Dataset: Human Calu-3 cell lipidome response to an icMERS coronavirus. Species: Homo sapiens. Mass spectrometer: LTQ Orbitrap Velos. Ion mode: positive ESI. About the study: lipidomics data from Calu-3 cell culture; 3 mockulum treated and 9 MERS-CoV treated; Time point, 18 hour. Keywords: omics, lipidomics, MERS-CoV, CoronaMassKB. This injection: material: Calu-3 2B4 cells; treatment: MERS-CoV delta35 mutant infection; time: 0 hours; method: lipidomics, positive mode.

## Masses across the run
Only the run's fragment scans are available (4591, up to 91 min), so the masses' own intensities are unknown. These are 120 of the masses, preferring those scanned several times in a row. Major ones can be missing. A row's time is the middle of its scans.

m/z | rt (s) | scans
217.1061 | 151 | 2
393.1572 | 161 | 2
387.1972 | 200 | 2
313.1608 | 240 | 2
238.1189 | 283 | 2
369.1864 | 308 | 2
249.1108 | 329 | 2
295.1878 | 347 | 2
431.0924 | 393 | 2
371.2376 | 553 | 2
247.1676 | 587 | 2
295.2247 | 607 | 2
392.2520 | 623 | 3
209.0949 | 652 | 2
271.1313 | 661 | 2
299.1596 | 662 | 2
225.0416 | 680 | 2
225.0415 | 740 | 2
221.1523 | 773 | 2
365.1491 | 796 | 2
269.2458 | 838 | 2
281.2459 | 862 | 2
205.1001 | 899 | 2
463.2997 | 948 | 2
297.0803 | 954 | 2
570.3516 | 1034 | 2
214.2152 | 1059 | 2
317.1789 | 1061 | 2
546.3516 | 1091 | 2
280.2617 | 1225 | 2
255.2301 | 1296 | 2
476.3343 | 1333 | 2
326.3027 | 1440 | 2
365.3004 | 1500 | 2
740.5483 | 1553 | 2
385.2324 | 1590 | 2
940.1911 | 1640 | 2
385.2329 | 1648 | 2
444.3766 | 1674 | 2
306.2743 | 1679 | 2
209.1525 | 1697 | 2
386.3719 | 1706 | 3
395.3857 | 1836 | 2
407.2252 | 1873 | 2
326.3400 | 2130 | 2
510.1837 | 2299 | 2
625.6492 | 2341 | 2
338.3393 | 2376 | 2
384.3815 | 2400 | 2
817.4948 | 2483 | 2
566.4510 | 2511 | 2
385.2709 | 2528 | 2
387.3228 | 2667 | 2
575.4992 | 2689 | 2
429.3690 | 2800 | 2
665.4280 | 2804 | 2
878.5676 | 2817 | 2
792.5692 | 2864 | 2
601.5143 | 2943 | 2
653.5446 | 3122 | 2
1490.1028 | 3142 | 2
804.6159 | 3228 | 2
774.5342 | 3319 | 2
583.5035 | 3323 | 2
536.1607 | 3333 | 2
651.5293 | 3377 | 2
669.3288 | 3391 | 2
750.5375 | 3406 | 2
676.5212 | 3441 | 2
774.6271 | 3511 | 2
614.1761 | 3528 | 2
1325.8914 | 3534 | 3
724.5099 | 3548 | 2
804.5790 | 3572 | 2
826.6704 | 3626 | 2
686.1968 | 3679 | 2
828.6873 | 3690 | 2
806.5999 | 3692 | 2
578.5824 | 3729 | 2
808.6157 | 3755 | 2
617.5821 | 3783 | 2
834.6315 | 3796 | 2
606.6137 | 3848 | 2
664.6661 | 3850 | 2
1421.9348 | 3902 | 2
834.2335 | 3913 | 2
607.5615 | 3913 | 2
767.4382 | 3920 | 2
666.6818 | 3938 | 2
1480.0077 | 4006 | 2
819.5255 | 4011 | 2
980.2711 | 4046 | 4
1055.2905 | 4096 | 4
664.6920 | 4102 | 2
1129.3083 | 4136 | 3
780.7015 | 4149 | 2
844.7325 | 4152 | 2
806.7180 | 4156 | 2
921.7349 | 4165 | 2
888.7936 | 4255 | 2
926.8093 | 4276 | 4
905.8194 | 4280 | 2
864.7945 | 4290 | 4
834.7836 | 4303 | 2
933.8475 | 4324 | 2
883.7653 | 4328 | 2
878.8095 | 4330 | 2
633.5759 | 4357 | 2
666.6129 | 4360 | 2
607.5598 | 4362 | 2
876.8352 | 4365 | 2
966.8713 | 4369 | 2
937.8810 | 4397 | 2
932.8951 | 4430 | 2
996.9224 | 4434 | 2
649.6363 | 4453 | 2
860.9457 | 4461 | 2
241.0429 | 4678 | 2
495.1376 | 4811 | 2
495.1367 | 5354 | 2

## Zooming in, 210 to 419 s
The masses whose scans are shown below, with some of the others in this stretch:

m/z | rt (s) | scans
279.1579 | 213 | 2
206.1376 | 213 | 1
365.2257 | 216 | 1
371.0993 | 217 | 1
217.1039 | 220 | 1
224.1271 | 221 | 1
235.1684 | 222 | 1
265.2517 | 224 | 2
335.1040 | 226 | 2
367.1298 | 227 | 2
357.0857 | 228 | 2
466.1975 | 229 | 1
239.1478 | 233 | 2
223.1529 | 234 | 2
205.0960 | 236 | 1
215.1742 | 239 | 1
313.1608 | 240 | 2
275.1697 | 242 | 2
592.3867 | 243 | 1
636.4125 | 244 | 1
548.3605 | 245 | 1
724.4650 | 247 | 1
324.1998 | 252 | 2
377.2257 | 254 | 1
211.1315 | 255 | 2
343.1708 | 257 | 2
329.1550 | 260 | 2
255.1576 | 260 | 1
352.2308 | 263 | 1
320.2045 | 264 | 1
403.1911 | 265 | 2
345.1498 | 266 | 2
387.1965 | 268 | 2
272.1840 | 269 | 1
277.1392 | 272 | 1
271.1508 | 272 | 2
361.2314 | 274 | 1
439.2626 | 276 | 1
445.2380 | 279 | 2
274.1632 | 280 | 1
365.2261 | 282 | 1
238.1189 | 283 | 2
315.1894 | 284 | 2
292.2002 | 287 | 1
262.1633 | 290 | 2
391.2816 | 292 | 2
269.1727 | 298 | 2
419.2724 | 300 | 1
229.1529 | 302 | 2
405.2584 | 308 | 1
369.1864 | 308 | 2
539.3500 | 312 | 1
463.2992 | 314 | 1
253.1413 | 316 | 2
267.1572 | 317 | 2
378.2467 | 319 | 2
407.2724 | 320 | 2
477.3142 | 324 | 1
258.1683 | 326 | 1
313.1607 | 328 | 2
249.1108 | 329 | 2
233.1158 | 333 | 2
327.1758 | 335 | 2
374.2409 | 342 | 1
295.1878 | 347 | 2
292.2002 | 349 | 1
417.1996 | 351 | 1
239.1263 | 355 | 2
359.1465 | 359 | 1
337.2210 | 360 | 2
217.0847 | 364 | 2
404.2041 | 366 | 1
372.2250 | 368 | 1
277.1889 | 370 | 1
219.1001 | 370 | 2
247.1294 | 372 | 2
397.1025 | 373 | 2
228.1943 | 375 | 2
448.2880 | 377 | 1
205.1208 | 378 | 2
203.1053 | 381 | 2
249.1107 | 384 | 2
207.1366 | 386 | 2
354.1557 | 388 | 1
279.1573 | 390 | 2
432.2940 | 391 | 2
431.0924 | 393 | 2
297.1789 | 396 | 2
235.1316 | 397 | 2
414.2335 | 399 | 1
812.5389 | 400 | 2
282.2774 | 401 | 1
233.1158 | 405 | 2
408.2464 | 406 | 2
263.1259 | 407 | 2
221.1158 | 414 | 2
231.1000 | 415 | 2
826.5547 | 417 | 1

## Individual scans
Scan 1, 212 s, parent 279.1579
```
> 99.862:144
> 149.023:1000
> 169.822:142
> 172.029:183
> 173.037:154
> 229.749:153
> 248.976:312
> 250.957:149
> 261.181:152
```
The ion is C16H23O4+. This scan alone may not settle the call.

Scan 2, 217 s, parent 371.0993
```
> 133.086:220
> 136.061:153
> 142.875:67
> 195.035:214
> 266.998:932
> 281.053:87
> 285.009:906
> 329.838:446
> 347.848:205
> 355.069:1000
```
Likely siloxane background ion. Confidence 0.95.

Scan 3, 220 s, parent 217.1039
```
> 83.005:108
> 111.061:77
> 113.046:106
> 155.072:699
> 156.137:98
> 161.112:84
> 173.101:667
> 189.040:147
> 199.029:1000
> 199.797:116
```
Ion formula probably C9H14N4NaO+. This scan alone may not settle the call. Some main peaks are unassigned, so the spectrum may be mixed.

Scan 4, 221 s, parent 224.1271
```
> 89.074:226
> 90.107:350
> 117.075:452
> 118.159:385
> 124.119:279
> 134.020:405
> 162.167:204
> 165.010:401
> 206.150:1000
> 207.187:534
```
Ion formula probably C12H18NO3+. This scan alone may not settle the call. Some main peaks are unassigned, so the spectrum may be mixed.

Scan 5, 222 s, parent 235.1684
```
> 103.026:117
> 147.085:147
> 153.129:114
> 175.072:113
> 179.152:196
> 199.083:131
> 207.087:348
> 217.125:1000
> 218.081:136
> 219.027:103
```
Ion formula probably C15H23O2+. This scan alone may not settle the call. Some main peaks are unassigned, so the spectrum may be mixed.

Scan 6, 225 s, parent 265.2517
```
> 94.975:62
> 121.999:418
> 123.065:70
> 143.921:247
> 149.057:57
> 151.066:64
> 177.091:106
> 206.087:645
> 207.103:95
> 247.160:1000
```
Ion formula probably C18H33O+. This scan alone may not settle the call. Some main peaks are unassigned, so the spectrum may be mixed.

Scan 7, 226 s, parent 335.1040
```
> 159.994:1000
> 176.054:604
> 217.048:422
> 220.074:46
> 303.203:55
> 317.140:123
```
Likely Penicillin G, CC1(C)SC2C(NC(=O)Cc3ccccc3)C(=O)N2C1C(=O)O or a close isomer (C16H18N2O4S, [M+H]+). Confidence 0.86. Class: Peptidomimetics. This scan alone may not settle the call.
Annotated peaks:
159.994 C4H4N2O3S+•
217.048 C12H9O4+ loss of C4H10N2S

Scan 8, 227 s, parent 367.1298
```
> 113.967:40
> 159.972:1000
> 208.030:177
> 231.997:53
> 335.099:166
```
The ion is C17H23N2O5S+. This scan alone may not settle the call. Some main peaks are unassigned, so the spectrum may be mixed.

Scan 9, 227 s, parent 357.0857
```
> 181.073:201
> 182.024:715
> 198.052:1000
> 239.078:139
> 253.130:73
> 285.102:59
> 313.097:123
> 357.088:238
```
Appears at about the same time as scan 7, and the two masses fit one molecule, C16H18N2O4S, as [M+H]+ there and [M+Na]+ here. Likely Penicillin G, CC1(C)SC2C(NC(=O)Cc3ccccc3)C(=O)N2C1C(=O)O or a close isomer (C16H18N2O4S, [M+Na]+). Confidence 0.89. Class: Peptidomimetics.
Annotated peaks:
181.073 C10H10N2Na+ loss of C6H8O4S
182.024 C6H9NNaO2S+ loss of C10H9NO2
198.052 C10H9NNaO2+ loss of C6H9NO2S
239.078 C12H12N2NaO2+ loss of C4H6O2S
253.130 C14H18N2NaO+ loss of C2O3S
285.102 C14H18N2NaOS+ loss of C2O3
313.097 C15H18N2NaO2S+ loss of CO2
357.088 precursor

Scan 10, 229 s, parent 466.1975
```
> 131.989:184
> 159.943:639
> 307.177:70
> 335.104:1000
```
Ion C22H32N3O6S+, likely [M+H]+ of C22H31N3O6S; structure open. Confidence 0.79. Class: Carboxylic acids and derivatives. This scan alone may not settle the call.
Possible structures for C22H31N3O6S [M+H]+ (probability):
CC1(C)SC(C(NC(=O)Cc2ccccc2)C(=O)NCCCCCC(=O)O)NC1C(=O)O 0.34
none of these 0.66
Annotated peaks:
335.104 C16H19N2O4S+ loss of C6H13NO2

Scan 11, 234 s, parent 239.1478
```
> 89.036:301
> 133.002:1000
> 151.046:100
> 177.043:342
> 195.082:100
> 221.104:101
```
The ion is C10H23O6+. This scan alone may not settle the call. Some main peaks are unassigned, so the spectrum may be mixed.

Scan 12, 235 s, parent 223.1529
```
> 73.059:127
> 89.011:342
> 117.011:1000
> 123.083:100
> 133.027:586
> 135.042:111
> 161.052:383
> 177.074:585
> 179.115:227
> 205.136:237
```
The ion is C10H23O5+. This scan alone may not settle the call. Some main peaks are unassigned, so the spectrum may be mixed.

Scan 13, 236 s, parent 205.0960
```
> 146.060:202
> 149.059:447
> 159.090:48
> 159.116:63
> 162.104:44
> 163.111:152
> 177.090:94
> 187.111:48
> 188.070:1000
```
Likely Tryptophan, NC(Cc1c[nH]c2ccccc12)C(=O)O or a close isomer (C11H12N2O2, [M+H]+). Confidence 0.70. Class: Indoles and derivatives.
Possible structures for C11H12N2O2 [M+H]+ (probability):
Tryptophan, NC(Cc1c[nH]c2ccccc12)C(=O)O 0.46
2-(1H-indol-3-ylmethylamino)acetic acid, O=C(O)CNCc1c[nH]c2ccccc12 0.06
none of these 0.48
Annotated peaks:
146.060 C9H8NO+ loss of C2H5NO
149.059 C9H9O2+ loss of C2H4N2
159.090 C10H11N2+ loss of CH2O2
188.070 C11H10NO2+ loss of NH3

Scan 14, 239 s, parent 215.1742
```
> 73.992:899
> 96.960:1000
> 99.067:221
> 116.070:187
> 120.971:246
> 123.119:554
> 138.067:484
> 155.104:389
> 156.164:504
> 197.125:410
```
The ion is C11H23N2O2+. This scan alone may not settle the call. Some main peaks are unassigned, so the spectrum may be mixed.

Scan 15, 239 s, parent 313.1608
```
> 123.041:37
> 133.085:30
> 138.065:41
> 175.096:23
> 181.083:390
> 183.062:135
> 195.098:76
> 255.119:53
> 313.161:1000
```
Ion C14H26NaO6+, likely [M+Na]+ of C14H26O6; structure open. Confidence 0.86.
Annotated peaks:
123.041 C5H8NaO2+ loss of C9H18O4
133.085 C6H13O3+ loss of C8H13NaO3
175.096 C8H15O4+ loss of C6H11NaO2
181.083 C8H14NaO3+ loss of C6H12O3
183.062 C7H12NaO4+ loss of C7H14O2
195.098 C9H16NaO3+ loss of C5H10O3
255.119 C11H20NaO5+ loss of C3H6O
313.161 precursor

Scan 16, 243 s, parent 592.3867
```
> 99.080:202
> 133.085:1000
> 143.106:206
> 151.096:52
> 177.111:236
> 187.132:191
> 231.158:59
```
Ion formula probably C26H58NO13+. Confidence 0.62.
Possible structures for C26H54O13 [M+NH4]+ (probability):
OCCOCCOCCOCCOCCOCCCCOCCOCCOCCOCCOCCOCCO 0.13
none of these 0.87
Annotated peaks:
99.080 C6H11O+
133.085 C6H13O3+
143.106 C8H15O2+
151.096 C6H15O4+
177.111 C8H17O4+
187.132 C10H19O3+
231.158 C12H23O4+

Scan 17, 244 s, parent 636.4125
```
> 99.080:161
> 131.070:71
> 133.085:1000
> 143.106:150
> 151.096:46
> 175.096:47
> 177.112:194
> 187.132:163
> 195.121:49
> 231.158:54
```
Ion formula probably C28H62NO14+. Confidence 0.64.
Possible structures for C28H58O14 [M+NH4]+ (probability):
OCCOCCOCCOCCOCCOCCOCCCCOCCOCCOCCOCCOCCOCCO (in silico) 0.08
OCCOCCOCCOCCOCCOCCCCOCCOCCOCCOCCOCCOCCOCCO (in silico) 0.03
none of these 0.89
Annotated peaks:
99.080 C6H11O+
131.070 C6H11O3+
133.085 C6H13O3+
143.106 C8H15O2+
151.096 C6H15O4+
175.096 C8H15O4+
177.112 C8H17O4+
187.132 C10H19O3+
195.121 C8H19O5+
231.158 C12H23O4+

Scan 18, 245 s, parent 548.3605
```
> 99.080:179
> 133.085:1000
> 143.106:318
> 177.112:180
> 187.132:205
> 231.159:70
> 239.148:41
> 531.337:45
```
Ion C24H54NO12+, likely [M+NH4]+ of C24H50O12; structure open. Confidence 0.82. Class: Organooxygen compounds.
Annotated peaks:
99.080 C6H11O+
133.085 C6H13O3+
143.106 C8H15O2+
177.112 C8H17O4+
187.132 C10H19O3+
231.159 C12H23O4+
239.148 C10H23O6+
531.337 C24H51O12+ loss of NH3

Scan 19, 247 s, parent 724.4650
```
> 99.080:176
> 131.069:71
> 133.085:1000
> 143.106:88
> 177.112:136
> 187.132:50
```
Ion formula probably C32H70NO16+. Confidence 0.65.
Possible structures for C32H66O16 [M+NH4]+ (probability):
OCCOCCOCCOCCOCCOCCOCCOCCCCOCCOCCOCCOCCOCCOCCOCCO (in silico) 0.16
none of these 0.84
Annotated peaks:
99.080 C6H11O+
131.069 C6H11O3+
133.085 C6H13O3+
143.106 C8H15O2+
177.112 C8H17O4+
187.132 C10H19O3+

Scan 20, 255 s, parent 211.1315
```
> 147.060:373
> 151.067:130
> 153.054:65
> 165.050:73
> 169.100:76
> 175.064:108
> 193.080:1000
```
The ion is C12H19O3+. This scan alone may not settle the call. Some main peaks are unassigned, so the spectrum may be mixed.

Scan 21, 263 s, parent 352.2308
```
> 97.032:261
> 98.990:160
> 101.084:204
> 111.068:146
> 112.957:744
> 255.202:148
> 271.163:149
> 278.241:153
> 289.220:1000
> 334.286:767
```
The ion is C16H34NO7+. This scan alone may not settle the call. Some main peaks are unassigned, so the spectrum may be mixed.

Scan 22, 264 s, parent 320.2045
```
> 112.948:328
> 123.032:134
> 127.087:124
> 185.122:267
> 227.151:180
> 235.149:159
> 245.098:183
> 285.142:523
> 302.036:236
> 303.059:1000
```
Ion formula probably C15H30NO6+. This scan alone may not settle the call. Some main peaks are unassigned, so the spectrum may be mixed.

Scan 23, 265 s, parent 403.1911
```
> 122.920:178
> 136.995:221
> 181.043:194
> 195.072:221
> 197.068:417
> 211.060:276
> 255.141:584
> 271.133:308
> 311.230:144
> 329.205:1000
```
Ion formula probably C17H32NaO9+. This scan alone may not settle the call. Some main peaks are unassigned, so the spectrum may be mixed.

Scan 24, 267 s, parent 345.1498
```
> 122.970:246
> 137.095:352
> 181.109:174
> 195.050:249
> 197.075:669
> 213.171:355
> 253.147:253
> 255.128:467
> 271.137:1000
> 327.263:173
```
Ion formula probably C14H26NaO8+. This scan alone may not settle the call.

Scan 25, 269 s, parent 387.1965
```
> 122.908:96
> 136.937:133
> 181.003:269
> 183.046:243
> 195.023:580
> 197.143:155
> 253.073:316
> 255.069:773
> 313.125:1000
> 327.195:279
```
Ion formula probably C17H32NaO8+. This scan alone may not settle the call.

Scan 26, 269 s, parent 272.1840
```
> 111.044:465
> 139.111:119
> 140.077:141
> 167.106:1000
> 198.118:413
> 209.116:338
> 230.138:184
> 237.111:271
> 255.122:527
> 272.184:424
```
Ion formula probably C14H26NO4+. Confidence 0.66.
Annotated peaks:
111.044 C6H7O2+ loss of C8H19NO2
139.111 C9H15O+ loss of C5H11NO3
167.106 C10H15O2+ loss of C4H11NO2
209.116 C12H17O3+
230.138 C11H20NO4+ loss of C3H6
272.184 precursor

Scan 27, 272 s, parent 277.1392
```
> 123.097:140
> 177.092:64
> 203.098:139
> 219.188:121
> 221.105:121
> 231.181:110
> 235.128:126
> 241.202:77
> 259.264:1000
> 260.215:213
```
Ion formula probably C14H22NaO4+. This scan alone may not settle the call. Some main peaks are unassigned, so the spectrum may be mixed.

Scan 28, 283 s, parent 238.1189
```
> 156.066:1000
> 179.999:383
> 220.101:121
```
Ion formula probably C11H21KNO2+. This ion alone may not settle the call. Some main peaks are unassigned, so the spectrum may be mixed.

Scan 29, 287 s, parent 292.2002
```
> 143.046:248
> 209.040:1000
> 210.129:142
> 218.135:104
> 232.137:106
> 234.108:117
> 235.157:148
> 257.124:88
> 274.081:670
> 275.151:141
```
Ion formula probably C16H26N3O2+. This scan alone may not settle the call. Some main peaks are unassigned, so the spectrum may be mixed.

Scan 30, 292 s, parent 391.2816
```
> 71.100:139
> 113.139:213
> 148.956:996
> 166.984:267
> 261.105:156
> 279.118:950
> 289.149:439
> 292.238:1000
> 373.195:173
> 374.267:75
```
Ion formula probably C24H39O4+. Some main peaks are unassigned, so the spectrum may be mixed.

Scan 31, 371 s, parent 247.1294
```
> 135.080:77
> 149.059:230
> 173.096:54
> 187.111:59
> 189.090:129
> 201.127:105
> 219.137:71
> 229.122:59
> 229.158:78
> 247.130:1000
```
Low-mass fragments fit 135.080 C9H11O+.

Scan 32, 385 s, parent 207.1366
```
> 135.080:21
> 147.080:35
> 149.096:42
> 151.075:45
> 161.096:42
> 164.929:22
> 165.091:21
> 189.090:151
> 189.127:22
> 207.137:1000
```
Ion C13H19O2+, likely [M+H]+ of C13H18O2; structure open. Confidence 0.72.
Annotated peaks:
135.080 C9H11O+ loss of C4H8O
147.080 C10H11O+ loss of C3H8O
149.096 C10H13O+ loss of C3H6O
151.075 C9H11O2+ loss of C4H8
161.096 C11H13O+ loss of C2H6O
165.091 C10H13O2+ loss of C3H6
189.127 C13H17O+ loss of H2O
207.137 precursor

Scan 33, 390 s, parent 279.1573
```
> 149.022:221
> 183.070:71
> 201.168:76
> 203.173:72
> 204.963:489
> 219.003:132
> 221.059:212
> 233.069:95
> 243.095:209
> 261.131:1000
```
The ion is C16H23O4+. This scan alone may not settle the call. Some main peaks are unassigned, so the spectrum may be mixed.

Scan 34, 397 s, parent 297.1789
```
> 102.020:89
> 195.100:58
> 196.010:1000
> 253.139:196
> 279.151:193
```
The ion is C15H25N2O4+. This scan alone may not settle the call. Some main peaks are unassigned, so the spectrum may be mixed.

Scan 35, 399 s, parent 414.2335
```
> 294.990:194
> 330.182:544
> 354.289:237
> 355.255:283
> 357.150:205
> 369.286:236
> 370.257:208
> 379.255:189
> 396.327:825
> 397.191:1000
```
Ion formula probably C21H33N3NaO4+. This ion alone may not settle the call.

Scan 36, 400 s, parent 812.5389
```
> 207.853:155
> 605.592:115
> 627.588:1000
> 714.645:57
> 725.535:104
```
Ion formula probably C44H79NO10P+.

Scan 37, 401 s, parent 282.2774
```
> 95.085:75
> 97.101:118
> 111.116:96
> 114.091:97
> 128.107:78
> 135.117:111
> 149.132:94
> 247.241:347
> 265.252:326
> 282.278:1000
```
Tentatively the lipid FA 18:1 amide (C18H35NO, [M+H]+). Confidence 0.61.
Annotated peaks:
95.085 C7H11+ loss of C11H25NO
97.101 C7H13+ loss of C11H23NO
111.116 C8H15+ loss of C10H21NO
114.091 C6H12NO+ loss of C12H24
128.107 C7H14NO+ loss of C11H22
135.117 C10H15+
149.132 C11H17+
247.241 C18H31+ loss of H2O + NH3
265.252 C18H33O+ loss of NH3
282.278 precursor

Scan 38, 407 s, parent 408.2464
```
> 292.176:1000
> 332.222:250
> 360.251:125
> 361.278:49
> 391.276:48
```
Candidate ion formulas, none certain: C21H34N3O5+, score 0.10.

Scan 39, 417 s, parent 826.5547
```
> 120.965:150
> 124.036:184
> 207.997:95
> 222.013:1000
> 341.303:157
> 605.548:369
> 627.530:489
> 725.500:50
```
Ion formula probably C43H82NNaO10P+. Confidence 0.66.
Possible structures for C43H82NO10P [M+Na]+ (probability):
CCCCCCCCC=CCCCCCCCC(=O)OC(COC(=O)CCCCCCCCCCCCCCCCC)COP(=O)(O)OCCNCC(=O)O 0.07
PT(18:0/18:1(9Z)), CCCCCCCCC=CCCCCCCCC(=O)OC(COC(=O)CCCCCCCCCCCCCCCCC)COP(=O)(O)OC(C)C(N)C(=O)O 0.06
none of these 0.87
Annotated peaks:
124.036 C4H7NNaO2+
207.997 C3H8NNaO6P+
222.013 C4H10NNaO6P+
341.303 C21H41O3+

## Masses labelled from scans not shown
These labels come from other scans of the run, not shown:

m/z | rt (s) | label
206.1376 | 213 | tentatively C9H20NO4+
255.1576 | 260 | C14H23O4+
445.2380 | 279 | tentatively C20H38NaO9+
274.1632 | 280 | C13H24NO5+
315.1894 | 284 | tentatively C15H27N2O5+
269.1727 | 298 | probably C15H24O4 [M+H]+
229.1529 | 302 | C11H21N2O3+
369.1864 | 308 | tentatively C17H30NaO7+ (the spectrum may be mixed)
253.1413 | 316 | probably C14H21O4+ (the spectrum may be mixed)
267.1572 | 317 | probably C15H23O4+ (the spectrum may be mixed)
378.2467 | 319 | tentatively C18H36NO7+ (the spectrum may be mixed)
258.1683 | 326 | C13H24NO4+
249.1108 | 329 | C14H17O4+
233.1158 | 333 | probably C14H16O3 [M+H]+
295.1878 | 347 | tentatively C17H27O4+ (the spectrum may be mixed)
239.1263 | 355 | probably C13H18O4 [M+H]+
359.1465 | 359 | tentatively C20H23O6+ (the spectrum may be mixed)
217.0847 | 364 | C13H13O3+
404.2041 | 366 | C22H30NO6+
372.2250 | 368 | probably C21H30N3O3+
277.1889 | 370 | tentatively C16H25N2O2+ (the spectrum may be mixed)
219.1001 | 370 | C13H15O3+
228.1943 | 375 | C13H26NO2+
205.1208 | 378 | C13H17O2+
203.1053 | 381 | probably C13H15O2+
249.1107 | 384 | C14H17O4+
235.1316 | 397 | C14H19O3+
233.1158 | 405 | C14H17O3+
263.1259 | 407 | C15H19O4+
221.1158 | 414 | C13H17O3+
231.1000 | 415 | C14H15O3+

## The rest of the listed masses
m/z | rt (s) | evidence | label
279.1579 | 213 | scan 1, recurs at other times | probably C16H23O4+ (perhaps background, or a peak's tail)
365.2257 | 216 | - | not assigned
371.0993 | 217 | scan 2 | probably a siloxane background ion
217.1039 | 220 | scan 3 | tentatively C9H14N4NaO+ (the spectrum may be mixed)
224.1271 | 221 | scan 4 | tentatively C12H18NO3+ (the spectrum may be mixed)
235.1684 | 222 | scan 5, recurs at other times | tentatively C15H23O2+ (the spectrum may be mixed) (perhaps background, or a peak's tail)
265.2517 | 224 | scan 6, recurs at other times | tentatively C18H33O+ (the spectrum may be mixed) (perhaps background, or a peak's tail)
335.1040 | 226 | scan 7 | likely Penicillin G or an isomer, C16H18N2O4S [M+H]+
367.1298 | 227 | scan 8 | probably C17H23N2O5S+ (the spectrum may be mixed)
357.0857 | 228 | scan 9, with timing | probably [M+Na]+ of the molecule that gives 335.1040 (likely Penicillin G or an isomer)
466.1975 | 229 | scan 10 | probably C22H31N3O6S [M+H]+
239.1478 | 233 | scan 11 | probably C10H23O6+ (the spectrum may be mixed)
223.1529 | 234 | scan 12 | probably C10H23O5+ (the spectrum may be mixed)
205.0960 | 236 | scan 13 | likely Tryptophan or an isomer, C11H12N2O2 [M+H]+
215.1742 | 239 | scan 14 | probably C11H23N2O2+ (the spectrum may be mixed)
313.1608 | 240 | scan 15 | probably C14H26O6 [M+Na]+
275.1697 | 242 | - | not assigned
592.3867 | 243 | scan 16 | tentatively C26H58NO13+
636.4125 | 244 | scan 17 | tentatively C28H62NO14+
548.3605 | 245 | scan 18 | probably C24H50O12 [M+NH4]+
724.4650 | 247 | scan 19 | tentatively C32H70NO16+
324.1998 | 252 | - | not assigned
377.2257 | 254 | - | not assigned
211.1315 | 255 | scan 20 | probably C12H19O3+ (the spectrum may be mixed)
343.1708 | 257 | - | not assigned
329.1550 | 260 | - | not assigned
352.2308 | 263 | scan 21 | probably C16H34NO7+ (the spectrum may be mixed)
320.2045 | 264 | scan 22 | tentatively C15H30NO6+ (the spectrum may be mixed)
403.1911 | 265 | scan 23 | tentatively C17H32NaO9+ (the spectrum may be mixed)
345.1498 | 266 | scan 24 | tentatively C14H26NaO8+
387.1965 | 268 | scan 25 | tentatively C17H32NaO8+
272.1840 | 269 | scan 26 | tentatively C14H26NO4+
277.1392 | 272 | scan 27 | tentatively C14H22NaO4+ (the spectrum may be mixed)
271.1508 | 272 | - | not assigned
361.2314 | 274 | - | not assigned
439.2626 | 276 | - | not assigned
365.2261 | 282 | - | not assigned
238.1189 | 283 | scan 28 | tentatively C11H21KNO2+ (the spectrum may be mixed)
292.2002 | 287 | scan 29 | tentatively C16H26N3O2+ (the spectrum may be mixed)
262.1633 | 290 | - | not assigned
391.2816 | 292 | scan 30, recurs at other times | tentatively C24H39O4+ (the spectrum may be mixed) (perhaps background, or a peak's tail)
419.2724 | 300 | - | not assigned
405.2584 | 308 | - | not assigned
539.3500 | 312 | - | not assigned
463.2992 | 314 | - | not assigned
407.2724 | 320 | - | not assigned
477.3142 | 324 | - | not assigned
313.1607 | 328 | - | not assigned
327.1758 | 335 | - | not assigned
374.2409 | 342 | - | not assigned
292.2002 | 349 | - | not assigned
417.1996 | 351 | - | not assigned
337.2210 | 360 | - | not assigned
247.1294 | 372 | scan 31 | not assigned
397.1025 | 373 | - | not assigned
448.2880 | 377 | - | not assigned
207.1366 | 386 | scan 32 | probably C13H18O2 [M+H]+
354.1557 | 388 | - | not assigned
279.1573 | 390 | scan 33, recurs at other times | probably C16H23O4+ (the spectrum may be mixed) (perhaps background, or a peak's tail)
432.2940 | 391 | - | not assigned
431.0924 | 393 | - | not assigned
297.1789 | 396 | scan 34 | probably C15H25N2O4+ (the spectrum may be mixed)
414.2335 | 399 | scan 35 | tentatively C21H33N3NaO4+
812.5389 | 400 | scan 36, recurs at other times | tentatively C44H79NO10P+ (perhaps background, or a peak's tail)
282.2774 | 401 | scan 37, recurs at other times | tentatively FA 18:1 amide, C18H35NO [M+H]+, usually a lab contaminant (perhaps background, or a peak's tail)
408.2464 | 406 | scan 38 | not assigned
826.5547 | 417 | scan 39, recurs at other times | tentatively C43H82NNaO10P+ (perhaps background, or a peak's tail)

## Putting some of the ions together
- At 226 s, 2 masses probably come from one molecule, likely Penicillin G or an isomer (C16H18N2O4S): 335.1040 [M+H]+ and 357.0857 [M+Na]+.